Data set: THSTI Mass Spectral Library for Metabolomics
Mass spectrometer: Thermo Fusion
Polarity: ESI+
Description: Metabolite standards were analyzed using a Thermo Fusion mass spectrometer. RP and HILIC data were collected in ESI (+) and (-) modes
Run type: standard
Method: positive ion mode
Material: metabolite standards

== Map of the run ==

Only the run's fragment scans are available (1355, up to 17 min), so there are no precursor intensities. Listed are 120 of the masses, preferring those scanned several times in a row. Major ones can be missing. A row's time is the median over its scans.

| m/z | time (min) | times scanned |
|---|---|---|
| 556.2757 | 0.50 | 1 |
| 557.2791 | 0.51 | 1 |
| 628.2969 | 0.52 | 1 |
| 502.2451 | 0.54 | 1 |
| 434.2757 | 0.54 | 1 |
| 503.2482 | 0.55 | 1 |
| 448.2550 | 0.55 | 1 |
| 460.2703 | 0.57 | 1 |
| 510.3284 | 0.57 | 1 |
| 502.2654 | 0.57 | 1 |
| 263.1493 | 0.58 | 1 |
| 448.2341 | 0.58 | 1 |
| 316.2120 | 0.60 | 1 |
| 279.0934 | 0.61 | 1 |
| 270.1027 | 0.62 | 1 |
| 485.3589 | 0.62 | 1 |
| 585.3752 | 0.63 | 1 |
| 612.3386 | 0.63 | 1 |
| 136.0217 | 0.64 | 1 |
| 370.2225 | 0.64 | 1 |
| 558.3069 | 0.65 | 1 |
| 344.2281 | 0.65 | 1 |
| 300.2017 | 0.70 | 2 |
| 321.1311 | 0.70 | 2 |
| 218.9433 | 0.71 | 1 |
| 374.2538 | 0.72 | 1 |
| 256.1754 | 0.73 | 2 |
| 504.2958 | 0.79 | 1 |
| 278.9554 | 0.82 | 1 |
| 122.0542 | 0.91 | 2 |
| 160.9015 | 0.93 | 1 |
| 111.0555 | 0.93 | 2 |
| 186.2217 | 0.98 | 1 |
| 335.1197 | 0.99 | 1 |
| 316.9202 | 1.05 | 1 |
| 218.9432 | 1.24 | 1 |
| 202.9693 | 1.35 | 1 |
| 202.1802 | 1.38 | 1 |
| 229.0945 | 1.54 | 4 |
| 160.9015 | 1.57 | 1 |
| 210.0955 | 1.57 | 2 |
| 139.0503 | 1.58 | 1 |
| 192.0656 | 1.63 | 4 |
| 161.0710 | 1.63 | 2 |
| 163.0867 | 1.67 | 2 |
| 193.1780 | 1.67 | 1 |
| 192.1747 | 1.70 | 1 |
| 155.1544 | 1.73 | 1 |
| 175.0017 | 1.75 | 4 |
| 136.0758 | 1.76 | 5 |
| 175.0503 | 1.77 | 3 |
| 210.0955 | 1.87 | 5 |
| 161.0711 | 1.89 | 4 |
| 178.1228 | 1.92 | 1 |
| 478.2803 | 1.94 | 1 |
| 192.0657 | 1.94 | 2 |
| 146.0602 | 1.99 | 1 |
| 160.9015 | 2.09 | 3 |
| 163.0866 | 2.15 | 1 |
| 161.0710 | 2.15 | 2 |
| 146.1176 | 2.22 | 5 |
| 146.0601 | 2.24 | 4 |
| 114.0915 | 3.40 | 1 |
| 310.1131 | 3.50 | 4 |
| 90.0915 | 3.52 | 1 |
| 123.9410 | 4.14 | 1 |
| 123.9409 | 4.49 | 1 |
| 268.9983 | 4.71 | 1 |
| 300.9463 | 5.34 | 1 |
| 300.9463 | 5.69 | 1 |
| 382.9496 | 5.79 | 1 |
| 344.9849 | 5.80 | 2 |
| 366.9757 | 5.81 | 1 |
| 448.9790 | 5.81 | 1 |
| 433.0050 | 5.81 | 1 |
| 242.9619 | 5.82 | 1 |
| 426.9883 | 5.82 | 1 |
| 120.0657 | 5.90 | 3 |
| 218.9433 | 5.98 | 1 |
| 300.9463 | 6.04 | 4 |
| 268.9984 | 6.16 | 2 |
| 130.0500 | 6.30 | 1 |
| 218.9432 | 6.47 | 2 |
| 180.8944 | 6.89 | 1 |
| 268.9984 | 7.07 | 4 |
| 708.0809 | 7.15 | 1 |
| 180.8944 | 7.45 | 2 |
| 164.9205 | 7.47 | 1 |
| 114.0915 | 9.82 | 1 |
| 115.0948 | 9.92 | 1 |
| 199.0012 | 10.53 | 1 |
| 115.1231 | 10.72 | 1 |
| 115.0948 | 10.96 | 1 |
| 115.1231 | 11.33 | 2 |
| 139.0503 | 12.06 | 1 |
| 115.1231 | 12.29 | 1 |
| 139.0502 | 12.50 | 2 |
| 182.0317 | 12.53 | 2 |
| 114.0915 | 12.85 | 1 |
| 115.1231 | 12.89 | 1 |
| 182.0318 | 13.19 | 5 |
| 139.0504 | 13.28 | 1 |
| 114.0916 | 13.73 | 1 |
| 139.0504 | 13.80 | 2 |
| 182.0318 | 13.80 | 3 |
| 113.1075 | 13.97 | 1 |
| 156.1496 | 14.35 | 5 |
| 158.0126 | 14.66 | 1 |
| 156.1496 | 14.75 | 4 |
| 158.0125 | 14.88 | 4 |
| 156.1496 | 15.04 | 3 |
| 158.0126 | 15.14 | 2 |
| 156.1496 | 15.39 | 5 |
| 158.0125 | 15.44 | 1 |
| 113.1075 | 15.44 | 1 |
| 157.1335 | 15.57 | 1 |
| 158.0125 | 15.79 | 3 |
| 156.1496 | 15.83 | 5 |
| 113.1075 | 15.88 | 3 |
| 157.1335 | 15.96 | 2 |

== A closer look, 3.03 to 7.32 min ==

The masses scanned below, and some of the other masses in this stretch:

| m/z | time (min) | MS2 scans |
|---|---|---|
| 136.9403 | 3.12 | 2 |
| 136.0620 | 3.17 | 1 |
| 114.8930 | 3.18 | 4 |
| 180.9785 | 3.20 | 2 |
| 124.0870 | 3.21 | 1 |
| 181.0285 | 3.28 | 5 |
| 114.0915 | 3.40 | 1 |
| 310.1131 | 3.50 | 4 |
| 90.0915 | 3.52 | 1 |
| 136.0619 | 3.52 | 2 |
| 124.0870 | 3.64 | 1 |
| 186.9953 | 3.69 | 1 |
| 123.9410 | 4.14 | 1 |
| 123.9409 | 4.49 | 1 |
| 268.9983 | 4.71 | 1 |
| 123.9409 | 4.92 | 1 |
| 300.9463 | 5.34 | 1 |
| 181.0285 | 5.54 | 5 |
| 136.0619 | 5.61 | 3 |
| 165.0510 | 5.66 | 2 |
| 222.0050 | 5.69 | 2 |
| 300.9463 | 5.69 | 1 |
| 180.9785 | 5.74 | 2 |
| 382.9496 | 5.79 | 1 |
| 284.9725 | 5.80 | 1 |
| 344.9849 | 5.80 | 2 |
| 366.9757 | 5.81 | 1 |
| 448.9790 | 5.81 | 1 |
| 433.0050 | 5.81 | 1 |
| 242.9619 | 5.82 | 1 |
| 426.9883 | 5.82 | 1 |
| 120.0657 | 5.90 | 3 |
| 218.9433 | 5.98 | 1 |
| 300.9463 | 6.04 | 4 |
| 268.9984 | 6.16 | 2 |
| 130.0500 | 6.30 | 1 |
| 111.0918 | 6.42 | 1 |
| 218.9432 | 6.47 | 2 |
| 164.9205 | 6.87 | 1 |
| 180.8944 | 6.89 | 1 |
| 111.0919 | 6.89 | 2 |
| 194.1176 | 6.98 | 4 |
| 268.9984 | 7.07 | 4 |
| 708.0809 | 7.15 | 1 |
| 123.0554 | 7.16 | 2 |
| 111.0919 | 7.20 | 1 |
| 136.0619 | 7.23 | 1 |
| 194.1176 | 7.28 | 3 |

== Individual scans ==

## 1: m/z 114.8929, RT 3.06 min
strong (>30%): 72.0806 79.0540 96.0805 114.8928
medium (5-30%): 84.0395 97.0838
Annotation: No formula scored well. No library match.

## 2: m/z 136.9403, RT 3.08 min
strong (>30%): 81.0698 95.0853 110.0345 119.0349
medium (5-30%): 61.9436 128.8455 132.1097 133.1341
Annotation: No formula scored well. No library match.

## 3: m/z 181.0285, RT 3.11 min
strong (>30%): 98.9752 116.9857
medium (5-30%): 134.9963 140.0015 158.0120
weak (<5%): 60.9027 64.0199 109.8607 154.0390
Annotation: Reads as calcium adduct ion (CaC6H9N2O2+). Confidence 0.89.

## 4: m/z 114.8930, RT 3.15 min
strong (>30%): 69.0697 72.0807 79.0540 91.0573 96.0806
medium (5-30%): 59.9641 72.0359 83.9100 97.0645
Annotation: No formula scored well. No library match.

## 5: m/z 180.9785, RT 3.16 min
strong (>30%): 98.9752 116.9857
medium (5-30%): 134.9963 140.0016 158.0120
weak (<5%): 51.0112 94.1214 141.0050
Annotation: Likely inorganic or metal-containing ion. Confidence 0.80.

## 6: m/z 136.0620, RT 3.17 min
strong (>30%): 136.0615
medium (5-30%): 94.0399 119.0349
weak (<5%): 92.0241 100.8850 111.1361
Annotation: Composition C5H6N5+; not identified further. Confidence 1.00. Class: Imidazopyrimidines.
Fragment ions: m/z 92.0241 C4H2N3+ | m/z 94.0399 C4H4N3+ | m/z 119.0349 C5H3N4+ | m/z 136.0615 C5H6N5+ precursor

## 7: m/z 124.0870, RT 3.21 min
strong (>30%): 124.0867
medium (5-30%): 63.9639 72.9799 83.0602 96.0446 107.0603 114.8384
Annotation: Composition C6H10N3+; not identified further. Confidence 1.00.
Fragment ions: m/z 83.0602 C4H7N2+ | m/z 107.0603 C6H7N2+ | m/z 124.0867 C6H10N3+ precursor

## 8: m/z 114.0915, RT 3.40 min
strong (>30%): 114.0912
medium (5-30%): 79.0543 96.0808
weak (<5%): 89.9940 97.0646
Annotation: [M+H]+ of C6H11NO; a weak lead is Caprolactam, OC1=NCCCCC1 or something close to it. Confidence 0.53.
Fragment ions: m/z 79.0543 C6H7+ | m/z 96.0808 C6H10N+ | m/z 97.0646 C6H9O+ | m/z 114.0912 C6H12NO+ precursor
Ranked candidates for C6H11NO [M+H]+: Caprolactam, OC1=NCCCCC1, p=0.34 | Cyclohexanone oxime, ON=C1CCCCC1, p=0.04 | something else, p=0.62

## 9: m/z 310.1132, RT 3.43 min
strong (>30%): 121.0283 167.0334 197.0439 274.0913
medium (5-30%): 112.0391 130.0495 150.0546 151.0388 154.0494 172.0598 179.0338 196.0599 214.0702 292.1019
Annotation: [M+H]+, C11H19NO9, C(O)C(O)C(O)C1OC(O)(C(=O)O)CC(O)C1N=C(C)O, N-acetylneuraminate [level 2] The isomer Aceneuramic acid (CC(=O)NC(C(O)CC(=O)C(=O)O)C(O)C(O)C(O)CO) fits about as well. Belongs to Organic oxygen compounds > Organooxygen compounds.
Fragment ions: m/z 112.0391 C5H6NO2+ | m/z 121.0283 C7H5O2+ | m/z 130.0495 C5H8NO3+ | m/z 150.0546 C8H8NO2+ | m/z 151.0388 C8H7O3+ | m/z 154.0494 C7H8NO3+ | m/z 167.0334 C8H7O4+ | m/z 172.0598 C7H10NO4+ | m/z 179.0338 C9H7O4+ | m/z 196.0599 C9H10NO4+ | m/z 197.0439 C9H9O5+ | m/z 214.0702 C9H12NO5+ | m/z 292.1019 C11H18NO8+

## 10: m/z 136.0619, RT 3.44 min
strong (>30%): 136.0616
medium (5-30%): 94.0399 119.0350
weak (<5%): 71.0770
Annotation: Composition C5H6N5+; not identified further. Confidence 1.00.
Fragment ions: m/z 94.0399 C4H4N3+ | m/z 119.0350 C5H3N4+ | m/z 136.0616 C5H6N5+ precursor

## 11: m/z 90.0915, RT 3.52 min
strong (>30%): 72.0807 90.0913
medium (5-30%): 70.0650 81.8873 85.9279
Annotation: Likely formula C4H11NO ([M+H]+, ion C4H12NO+). Confidence 0.98. Class: Organonitrogen compounds.
Fragment ions: m/z 72.0807 C4H10N+ | m/z 90.0913 C4H12NO+ precursor
Ranked candidates for C4H11NO [M+H]+: Dimethylethanolamine, CN(C)CCO, p=0.41 | 2-(ethylamino)ethanol, CCNCCO, p=0.09 | N-methylpropan-1-amine oxide, CCC[NH+](C)[O-], p=0.05 | something else, p=0.45

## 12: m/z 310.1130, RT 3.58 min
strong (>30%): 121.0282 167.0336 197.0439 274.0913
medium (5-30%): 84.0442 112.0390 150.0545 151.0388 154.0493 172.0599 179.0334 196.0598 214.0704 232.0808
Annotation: C11H19NO9, seen as [M+H]+. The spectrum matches N-acetylneuraminate, CC(O)=NC1C(O)CC(O)(C(=O)O)OC1C(O)C(O)CO (MSI level 2). Ambiguous: Aceneuramic acid (CC(=O)NC(C(O)CC(=O)C(=O)O)C(O)C(O)C(O)CO) fits too.
Fragment ions: m/z 84.0442 C4H6NO+ | m/z 112.0390 C5H6NO2+ | m/z 121.0282 C7H5O2+ | m/z 150.0545 C8H8NO2+ | m/z 151.0388 C8H7O3+ | m/z 154.0493 C7H8NO3+ | m/z 167.0336 C8H7O4+ | m/z 172.0599 C7H10NO4+ | m/z 179.0334 C9H7O4+ | m/z 196.0598 C9H10NO4+ | m/z 197.0439 C9H9O5+ | m/z 214.0704 C9H12NO5+ | m/z 232.0808 C9H14NO6+

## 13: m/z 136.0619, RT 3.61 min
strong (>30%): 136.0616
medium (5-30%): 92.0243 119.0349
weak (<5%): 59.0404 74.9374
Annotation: Composition C5H6N5+; not identified further. Confidence 1.00. Class: Imidazopyrimidines.
Fragment ions: m/z 92.0243 C4H2N3+ | m/z 119.0349 C5H3N4+ | m/z 136.0616 C5H6N5+ precursor

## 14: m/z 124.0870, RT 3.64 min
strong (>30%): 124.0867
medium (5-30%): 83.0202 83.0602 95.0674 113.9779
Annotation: Composition C6H10N3+; not identified further.

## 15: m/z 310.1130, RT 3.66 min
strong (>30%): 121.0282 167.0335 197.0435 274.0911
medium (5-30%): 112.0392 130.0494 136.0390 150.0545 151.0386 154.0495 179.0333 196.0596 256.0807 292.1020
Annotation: Neutral formula C11H19NO9 ([M+H]+); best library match N-acetylneuraminate, SMILES CC(O)=NC1C(O)CC(O)(C(=O)O)OC1C(O)C(O)CO. Ambiguous: Aceneuramic acid (CC(=O)NC(C(O)CC(=O)C(=O)O)C(O)C(O)C(O)CO) fits too. Class: Organooxygen compounds.
Fragment ions: m/z 112.0392 C5H6NO2+ | m/z 121.0282 C7H5O2+ | m/z 130.0494 C5H8NO3+ | m/z 136.0390 C7H6NO2+ | m/z 150.0545 C8H8NO2+ | m/z 151.0386 C8H7O3+ | m/z 154.0495 C7H8NO3+ | m/z 167.0335 C8H7O4+ | m/z 179.0333 C9H7O4+ | m/z 196.0596 C9H10NO4+ | m/z 256.0807 C11H14NO6+ | m/z 292.1020 C11H18NO8+

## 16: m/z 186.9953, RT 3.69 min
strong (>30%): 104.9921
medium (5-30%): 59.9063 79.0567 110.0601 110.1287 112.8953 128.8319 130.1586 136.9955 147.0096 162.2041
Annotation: No formula scored well. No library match.

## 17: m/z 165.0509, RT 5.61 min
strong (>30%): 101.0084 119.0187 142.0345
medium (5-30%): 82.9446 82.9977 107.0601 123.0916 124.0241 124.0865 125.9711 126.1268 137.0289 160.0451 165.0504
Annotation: Reads as magnesium adduct ion (MgC6H9N2O2+). Confidence 0.65.

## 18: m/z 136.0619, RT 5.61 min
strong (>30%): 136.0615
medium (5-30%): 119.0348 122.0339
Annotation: Composition C5H6N5+; not identified further. A better scan would help confirm this. Confidence 0.98.
Fragment ions: m/z 119.0348 C5H3N4+ | m/z 136.0615 C5H6N5+ precursor

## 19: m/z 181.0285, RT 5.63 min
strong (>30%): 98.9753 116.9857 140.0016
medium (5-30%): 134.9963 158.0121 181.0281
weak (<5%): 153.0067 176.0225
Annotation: Reads as calcium adduct ion (CaC6H9N2O2+). Confidence 0.89.

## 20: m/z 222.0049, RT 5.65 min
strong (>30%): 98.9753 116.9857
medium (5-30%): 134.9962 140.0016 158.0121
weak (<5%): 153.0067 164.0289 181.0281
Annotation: Reads as calcium adduct ion (CaC6H9NO4Na+). Confidence 0.94.

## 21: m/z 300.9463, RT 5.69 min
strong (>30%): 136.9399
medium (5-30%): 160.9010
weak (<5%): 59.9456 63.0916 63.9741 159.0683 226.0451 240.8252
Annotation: Reads as salt cluster ion (C6H9O6Na2K2+). A better scan would help confirm this. Confidence 0.95.

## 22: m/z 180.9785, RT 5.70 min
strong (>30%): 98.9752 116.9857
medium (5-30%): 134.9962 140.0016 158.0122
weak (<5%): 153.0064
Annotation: Likely inorganic or metal-containing ion. Confidence 0.80.

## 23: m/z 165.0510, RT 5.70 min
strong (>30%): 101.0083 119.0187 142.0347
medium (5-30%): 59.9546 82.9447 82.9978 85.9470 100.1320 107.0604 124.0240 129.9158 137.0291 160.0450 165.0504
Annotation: Reads as magnesium adduct ion (MgC6H9N2O2+). Confidence 0.76.

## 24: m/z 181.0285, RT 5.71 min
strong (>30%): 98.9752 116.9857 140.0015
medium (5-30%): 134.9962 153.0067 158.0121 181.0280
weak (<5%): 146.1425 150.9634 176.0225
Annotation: Reads as calcium adduct ion (CaC6H9N2O2+). Confidence 0.89.

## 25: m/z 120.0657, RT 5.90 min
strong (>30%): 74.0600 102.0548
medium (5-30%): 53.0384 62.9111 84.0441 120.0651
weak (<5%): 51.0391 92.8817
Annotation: [M+H]+ of C4H9NO3; best candidate, uncertain: threonine, CC(O)C(N)C(=O)O. Confidence 0.64. Class: Carboxylic acids and derivatives.
Fragment ions: m/z 74.0600 C3H8NO+ | m/z 84.0441 C4H6NO+ | m/z 102.0548 C4H8NO2+ | m/z 120.0651 C4H10NO3+ precursor
Ranked candidates for C4H9NO3 [M+H]+: threonine, CC(O)C(N)C(=O)O, p=0.64 | something else, p=0.36

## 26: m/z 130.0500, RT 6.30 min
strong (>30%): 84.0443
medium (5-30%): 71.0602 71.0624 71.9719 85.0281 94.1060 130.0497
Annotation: Composition C5H8NO3+; not identified further. Confidence 1.00.
Fragment ions: m/z 84.0443 C4H6NO+ | m/z 85.0281 C4H5O2+ | m/z 130.0497 C5H8NO3+ precursor

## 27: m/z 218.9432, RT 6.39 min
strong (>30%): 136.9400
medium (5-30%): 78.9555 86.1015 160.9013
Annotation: Reads as salt cluster ion (C4H6O4NaK2+). Confidence 0.96.

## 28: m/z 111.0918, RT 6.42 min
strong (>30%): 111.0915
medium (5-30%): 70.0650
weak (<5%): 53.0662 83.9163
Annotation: Composition C6H11N2+; not identified further. Confidence 0.99.
Fragment ions: m/z 70.0650 C4H8N+ | m/z 111.0915 C6H11N2+ precursor

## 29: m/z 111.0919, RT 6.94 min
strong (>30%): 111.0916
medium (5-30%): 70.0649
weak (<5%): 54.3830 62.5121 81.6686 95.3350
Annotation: Composition C6H11N2+; not identified further. A better scan would help confirm this. Confidence 0.97.
Fragment ions: m/z 70.0649 C4H8N+ | m/z 111.0916 C6H11N2+ precursor

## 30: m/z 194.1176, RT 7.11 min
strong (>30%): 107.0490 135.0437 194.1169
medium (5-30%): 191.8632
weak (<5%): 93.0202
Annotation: Composition C11H16NO2+; not identified further. Confidence 0.99.
Fragment ions: m/z 107.0490 C7H7O+ | m/z 135.0437 C8H7O2+ | m/z 194.1169 C11H16NO2+ precursor

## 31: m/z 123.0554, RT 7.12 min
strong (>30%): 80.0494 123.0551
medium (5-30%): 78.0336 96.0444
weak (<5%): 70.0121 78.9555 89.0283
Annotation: [M+H]+ of C6H6N2O, probably Nicotinamide, NC(=O)c1cccnc1. Confidence 0.88. Class: Pyridines and derivatives.
Fragment ions: m/z 78.0336 C5H4N+ | m/z 80.0494 C5H6N+ | m/z 96.0444 C5H6NO+ | m/z 123.0551 C6H7N2O+ precursor
Ranked candidates for C6H6N2O [M+H]+: Nicotinamide, NC(=O)c1cccnc1, p=0.88 | something else, p=0.12

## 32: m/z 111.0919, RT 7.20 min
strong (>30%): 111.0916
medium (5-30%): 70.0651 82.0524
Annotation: Composition C6H11N2+; not identified further. Confidence 1.00.
Fragment ions: m/z 70.0651 C4H8N+ | m/z 111.0916 C6H11N2+ precursor

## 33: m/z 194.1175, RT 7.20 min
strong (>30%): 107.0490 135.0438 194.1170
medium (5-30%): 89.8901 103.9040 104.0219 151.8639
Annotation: Composition C11H16NO2+; not identified further. Confidence 0.99.
Fragment ions: m/z 107.0490 C7H7O+ | m/z 135.0438 C8H7O2+ | m/z 194.1170 C11H16NO2+ precursor

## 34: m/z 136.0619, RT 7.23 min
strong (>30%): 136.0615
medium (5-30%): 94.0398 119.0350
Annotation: Composition C5H6N5+; not identified further. Confidence 1.00.
Fragment ions: m/z 94.0398 C4H4N3+ | m/z 119.0350 C5H3N4+ | m/z 136.0615 C5H6N5+ precursor

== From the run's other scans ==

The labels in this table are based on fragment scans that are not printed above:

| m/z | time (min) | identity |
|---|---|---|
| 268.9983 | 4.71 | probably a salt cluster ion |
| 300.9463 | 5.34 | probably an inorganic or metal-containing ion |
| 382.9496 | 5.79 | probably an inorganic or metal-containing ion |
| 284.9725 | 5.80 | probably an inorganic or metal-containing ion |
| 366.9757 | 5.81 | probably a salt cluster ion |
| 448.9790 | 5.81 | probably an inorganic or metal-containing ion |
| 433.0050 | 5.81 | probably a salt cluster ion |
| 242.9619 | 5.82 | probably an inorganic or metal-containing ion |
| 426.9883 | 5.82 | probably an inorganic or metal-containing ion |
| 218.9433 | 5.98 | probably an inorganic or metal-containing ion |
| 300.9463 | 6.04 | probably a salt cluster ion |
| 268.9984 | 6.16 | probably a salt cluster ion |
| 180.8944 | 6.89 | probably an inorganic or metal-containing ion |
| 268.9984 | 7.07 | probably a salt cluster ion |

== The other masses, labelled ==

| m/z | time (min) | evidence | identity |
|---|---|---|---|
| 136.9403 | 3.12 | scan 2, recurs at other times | no label (perhaps background, or a peak's tail) |
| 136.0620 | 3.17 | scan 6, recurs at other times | C5H6N5+ (perhaps background, or a peak's tail) |
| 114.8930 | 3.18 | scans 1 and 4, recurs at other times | no label (perhaps background, or a peak's tail) |
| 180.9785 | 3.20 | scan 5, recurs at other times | probably an inorganic or metal-containing ion (perhaps background, or a peak's tail) |
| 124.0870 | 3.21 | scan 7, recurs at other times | C6H10N3+ (perhaps background, or a peak's tail) |
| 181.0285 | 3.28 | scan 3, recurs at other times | probably a calcium adduct ion (perhaps background, or a peak's tail) |
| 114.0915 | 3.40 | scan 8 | tentatively Caprolactam or an isomer, C6H11NO [M+H]+, usually a lab contaminant |
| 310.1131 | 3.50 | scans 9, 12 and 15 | putatively N-acetylneuraminate or an isomer, C11H19NO9 [M+H]+ |
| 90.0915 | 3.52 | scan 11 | probably C4H11NO [M+H]+ |
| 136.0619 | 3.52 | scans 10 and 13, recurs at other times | C5H6N5+ (perhaps background, or a peak's tail) |
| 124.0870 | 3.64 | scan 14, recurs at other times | probably C6H10N3+ (perhaps background, or a peak's tail) |
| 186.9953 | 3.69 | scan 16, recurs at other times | no label (perhaps background, or a peak's tail) |
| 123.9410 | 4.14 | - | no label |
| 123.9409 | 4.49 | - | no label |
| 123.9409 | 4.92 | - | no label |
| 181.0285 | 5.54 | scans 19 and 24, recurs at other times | probably a calcium adduct ion (perhaps background, or a peak's tail) |
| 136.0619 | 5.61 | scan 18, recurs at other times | probably C5H6N5+ (perhaps background, or a peak's tail) |
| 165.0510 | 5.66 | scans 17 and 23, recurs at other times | probably a magnesium adduct ion (perhaps background, or a peak's tail) |
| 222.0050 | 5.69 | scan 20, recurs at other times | probably a calcium adduct ion (perhaps background, or a peak's tail) |
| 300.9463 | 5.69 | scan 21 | probably a salt cluster ion |
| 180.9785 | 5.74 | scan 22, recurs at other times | probably an inorganic or metal-containing ion (perhaps background, or a peak's tail) |
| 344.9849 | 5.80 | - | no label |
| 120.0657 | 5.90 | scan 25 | tentatively threonine, C4H9NO3 [M+H]+ |
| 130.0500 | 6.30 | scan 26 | C5H8NO3+ |
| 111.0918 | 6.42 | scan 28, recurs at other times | C6H11N2+ (perhaps background, or a peak's tail) |
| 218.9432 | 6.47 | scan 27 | probably a salt cluster ion |
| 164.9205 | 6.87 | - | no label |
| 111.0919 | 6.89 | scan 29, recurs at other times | probably C6H11N2+ (perhaps background, or a peak's tail) |
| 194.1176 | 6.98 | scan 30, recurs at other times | C11H16NO2+ (perhaps background, or a peak's tail) |
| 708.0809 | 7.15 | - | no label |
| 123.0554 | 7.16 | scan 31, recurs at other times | likely Nicotinamide, C6H6N2O [M+H]+ (perhaps background, or a peak's tail) |
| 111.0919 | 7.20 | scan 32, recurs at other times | C6H11N2+ (perhaps background, or a peak's tail) |
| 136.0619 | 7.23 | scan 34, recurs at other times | C5H6N5+ (perhaps background, or a peak's tail) |
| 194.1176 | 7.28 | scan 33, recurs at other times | C11H16NO2+ (perhaps background, or a peak's tail) |